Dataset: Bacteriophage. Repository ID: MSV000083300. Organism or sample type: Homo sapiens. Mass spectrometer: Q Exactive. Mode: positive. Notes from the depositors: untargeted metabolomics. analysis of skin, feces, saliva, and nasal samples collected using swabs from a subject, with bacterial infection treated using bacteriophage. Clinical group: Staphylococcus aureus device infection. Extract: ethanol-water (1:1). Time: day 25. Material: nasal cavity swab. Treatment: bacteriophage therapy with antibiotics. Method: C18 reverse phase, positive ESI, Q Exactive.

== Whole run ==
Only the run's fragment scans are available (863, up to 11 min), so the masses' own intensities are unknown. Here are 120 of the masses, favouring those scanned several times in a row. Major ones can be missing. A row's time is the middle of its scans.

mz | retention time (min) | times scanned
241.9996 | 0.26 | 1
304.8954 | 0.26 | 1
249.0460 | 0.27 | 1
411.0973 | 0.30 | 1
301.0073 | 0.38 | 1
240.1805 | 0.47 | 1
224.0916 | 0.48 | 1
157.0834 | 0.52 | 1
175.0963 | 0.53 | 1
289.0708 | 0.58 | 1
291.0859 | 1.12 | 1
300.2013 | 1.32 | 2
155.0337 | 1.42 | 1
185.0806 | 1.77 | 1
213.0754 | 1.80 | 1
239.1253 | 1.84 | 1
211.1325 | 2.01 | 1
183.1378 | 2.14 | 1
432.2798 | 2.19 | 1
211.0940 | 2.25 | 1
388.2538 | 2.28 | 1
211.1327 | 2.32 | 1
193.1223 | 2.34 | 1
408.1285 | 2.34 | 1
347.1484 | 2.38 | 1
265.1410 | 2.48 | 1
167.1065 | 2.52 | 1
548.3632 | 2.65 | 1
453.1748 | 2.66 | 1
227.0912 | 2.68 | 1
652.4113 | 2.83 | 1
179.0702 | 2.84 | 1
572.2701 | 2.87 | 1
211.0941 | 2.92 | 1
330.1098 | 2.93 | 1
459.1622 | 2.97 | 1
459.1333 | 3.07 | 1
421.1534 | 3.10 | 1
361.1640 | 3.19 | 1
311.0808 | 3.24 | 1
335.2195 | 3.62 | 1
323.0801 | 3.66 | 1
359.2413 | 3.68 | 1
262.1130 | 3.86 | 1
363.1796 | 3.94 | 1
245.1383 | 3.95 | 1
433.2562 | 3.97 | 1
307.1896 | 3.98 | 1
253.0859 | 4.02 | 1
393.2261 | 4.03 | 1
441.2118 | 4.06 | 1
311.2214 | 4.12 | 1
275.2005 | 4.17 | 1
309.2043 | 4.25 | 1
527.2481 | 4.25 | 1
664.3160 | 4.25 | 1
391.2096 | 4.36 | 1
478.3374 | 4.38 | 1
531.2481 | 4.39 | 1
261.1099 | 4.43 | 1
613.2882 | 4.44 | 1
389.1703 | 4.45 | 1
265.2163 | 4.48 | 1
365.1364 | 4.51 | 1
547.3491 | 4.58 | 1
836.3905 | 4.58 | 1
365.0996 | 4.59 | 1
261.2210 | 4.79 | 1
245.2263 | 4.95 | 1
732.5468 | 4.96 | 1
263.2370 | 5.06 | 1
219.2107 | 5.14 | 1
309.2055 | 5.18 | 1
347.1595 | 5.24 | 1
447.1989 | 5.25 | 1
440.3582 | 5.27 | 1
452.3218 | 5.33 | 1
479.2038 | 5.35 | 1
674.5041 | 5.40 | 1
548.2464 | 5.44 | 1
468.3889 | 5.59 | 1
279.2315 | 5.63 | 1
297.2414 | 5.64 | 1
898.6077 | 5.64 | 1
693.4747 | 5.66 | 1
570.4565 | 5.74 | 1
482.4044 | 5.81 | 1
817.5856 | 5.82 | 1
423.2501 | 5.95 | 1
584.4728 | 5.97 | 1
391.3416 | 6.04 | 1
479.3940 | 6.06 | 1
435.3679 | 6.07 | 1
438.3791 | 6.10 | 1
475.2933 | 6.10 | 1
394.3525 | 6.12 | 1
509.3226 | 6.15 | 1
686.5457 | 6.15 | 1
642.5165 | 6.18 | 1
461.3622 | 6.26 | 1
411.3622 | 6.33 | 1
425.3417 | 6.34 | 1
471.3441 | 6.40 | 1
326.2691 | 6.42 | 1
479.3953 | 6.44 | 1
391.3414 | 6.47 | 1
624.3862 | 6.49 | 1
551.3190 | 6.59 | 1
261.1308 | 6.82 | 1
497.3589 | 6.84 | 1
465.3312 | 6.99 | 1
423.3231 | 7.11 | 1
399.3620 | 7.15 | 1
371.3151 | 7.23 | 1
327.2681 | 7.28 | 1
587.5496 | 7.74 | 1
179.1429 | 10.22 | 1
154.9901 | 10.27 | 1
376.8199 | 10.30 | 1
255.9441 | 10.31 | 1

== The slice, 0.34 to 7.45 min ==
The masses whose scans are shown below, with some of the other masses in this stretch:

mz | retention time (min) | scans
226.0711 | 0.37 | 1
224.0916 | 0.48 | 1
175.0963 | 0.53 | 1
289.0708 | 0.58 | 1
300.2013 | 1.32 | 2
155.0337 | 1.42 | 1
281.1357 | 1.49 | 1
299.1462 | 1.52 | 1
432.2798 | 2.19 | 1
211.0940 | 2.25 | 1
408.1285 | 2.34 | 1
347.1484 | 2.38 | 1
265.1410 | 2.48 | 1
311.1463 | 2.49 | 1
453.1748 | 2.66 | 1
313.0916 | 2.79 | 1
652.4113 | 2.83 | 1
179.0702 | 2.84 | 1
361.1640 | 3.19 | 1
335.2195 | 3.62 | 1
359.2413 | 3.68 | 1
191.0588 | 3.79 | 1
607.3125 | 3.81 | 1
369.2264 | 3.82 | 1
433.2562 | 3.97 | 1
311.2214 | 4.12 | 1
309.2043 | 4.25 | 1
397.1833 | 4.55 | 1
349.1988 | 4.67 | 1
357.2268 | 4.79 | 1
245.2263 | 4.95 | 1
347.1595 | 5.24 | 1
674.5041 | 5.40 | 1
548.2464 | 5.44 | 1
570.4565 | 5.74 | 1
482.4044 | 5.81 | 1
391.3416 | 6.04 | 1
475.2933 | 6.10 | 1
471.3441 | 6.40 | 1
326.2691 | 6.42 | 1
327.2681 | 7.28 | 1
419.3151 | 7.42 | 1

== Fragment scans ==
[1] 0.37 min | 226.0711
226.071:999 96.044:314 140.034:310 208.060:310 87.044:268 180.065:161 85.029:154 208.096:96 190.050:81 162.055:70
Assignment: Fragment formulas: 208.060 C10H10NO4+, 140.034 C6H6NO3+, 96.044 C5H6NO+, 87.044 C4H7O2+. The ion is C10H12NO5+.

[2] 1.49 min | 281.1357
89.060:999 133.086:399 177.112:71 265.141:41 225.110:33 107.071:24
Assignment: The ion is C13H22NaO5+. This ion alone may not settle the call.

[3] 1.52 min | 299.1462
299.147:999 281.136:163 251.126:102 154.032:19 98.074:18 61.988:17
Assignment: Fragment formulas: 281.136 C13H22NaO5+, 251.126 C12H20NaO4+. The ion is C13H24NaO6+.

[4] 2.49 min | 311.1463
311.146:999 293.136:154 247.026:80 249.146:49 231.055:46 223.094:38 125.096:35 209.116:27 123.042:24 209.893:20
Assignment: Fragments: 293.136 C14H22NaO5+, 249.146 C13H22NaO3+. Ion C14H24NaO6+, likely [M+Na]+ of C14H24O6; structure open.
Chance of each structure for C14H24O6 [M+Na]+: CC(=O)C1(C)OC(C)(C(O)C(C)C(=O)O)CC(C)C1O, p=0.19; 3,10-dihydroxy-4,9-dimethyldodec-6-enedioic acid, CC(CC=CCC(C)C(O)CC(=O)O)C(O)CC(=O)O, p=0.07; CCC(C(=O)O)C(O)CC=CCC(O)C(CC)C(=O)O (in silico), p=0.03; not listed, p=0.71

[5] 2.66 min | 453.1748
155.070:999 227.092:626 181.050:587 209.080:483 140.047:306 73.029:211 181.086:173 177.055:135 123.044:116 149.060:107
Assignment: The ion is C22H29O10+. Likely class: Organooxygen compounds.

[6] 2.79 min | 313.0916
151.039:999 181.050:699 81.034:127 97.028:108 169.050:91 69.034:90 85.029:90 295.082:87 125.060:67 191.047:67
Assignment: The ion is C14H17O8+.

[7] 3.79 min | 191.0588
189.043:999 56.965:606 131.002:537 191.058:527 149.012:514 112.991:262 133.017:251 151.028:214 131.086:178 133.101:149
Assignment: Likely calcium adduct ion: CaC6H15O4+.

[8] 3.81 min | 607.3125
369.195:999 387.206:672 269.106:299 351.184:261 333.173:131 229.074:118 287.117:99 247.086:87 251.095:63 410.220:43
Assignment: Ion C33H43N4O7+, likely [M+H]+ of C33H42N4O7; structure open. Likely class: Tetrapyrroles and derivatives. This scan alone may not settle the call.

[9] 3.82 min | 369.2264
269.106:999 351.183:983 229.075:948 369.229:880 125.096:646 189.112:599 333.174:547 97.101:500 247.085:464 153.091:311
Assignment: The ion is C20H33O6+. This scan alone may not settle the call.

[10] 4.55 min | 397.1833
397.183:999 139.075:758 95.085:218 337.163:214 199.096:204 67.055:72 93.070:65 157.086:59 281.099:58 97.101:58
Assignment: Ion C18H30NaO8+, likely [M+Na]+ of C18H30O8; structure open.

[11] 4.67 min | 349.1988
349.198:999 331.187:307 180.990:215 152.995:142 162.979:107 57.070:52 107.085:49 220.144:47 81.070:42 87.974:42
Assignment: Ion C18H30NaO5+, likely [M+Na]+ of C18H30O5; structure open.

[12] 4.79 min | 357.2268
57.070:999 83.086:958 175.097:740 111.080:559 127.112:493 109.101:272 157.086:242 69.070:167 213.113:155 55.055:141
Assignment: Assigned ions: 175.097 C8H15O4+, 111.080 C7H11O+, 83.086 C6H11+, 57.070 C4H9+. Best ion formula, uncertain: C19H33O6+.

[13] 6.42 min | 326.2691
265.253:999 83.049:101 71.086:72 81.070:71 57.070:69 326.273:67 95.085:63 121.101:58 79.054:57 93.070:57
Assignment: Assigned ions: 265.253 C18H33O+, 83.049 C5H7O+, 81.070 C6H9+, 71.086 C5H11+. The ion is C19H36NO3+.

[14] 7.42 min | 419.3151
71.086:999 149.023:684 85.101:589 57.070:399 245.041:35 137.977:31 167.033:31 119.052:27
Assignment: Best formula C26H42O4 as [M+H]+; not identified further.

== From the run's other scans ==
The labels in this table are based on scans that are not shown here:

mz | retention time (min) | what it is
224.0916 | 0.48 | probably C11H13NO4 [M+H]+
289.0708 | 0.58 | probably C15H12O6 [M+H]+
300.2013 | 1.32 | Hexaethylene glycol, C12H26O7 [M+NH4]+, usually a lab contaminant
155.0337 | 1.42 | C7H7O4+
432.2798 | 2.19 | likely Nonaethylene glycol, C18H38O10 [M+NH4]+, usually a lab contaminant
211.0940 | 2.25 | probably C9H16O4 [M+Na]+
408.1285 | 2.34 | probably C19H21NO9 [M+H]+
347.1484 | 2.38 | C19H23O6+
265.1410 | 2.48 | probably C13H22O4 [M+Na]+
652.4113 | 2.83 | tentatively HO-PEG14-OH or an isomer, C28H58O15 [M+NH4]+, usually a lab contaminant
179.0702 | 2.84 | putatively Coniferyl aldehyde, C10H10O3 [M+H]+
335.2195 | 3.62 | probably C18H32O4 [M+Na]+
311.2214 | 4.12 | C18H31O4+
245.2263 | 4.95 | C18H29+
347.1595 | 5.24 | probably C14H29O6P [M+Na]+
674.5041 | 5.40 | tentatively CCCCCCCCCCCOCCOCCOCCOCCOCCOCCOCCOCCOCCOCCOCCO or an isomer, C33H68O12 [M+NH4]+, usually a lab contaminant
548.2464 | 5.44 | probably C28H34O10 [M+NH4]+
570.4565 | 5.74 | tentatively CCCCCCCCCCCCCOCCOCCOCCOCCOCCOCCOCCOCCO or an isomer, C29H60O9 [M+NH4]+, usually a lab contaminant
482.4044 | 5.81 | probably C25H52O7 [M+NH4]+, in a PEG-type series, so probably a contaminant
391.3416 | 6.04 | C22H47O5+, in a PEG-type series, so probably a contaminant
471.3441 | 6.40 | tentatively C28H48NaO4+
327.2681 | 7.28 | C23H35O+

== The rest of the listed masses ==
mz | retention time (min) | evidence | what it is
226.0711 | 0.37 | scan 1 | C10H12NO5+
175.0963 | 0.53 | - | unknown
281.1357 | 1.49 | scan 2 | probably C13H22NaO5+
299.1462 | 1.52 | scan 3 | C13H24NaO6+
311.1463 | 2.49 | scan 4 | probably C14H24O6 [M+Na]+
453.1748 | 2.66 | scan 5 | C22H29O10+
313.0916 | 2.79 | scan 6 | C14H17O8+
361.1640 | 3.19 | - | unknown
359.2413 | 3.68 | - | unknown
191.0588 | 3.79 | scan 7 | probably a calcium adduct ion
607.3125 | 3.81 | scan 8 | probably C33H42N4O7 [M+H]+
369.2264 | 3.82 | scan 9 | probably C20H33O6+
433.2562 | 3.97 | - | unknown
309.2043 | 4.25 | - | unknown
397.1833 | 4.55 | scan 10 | probably C18H30O8 [M+Na]+
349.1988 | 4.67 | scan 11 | probably C18H30O5 [M+Na]+
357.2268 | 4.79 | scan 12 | tentatively C19H33O6+
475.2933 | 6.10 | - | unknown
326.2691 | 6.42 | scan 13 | C19H36NO3+
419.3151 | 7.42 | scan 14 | probably C26H42O4 [M+H]+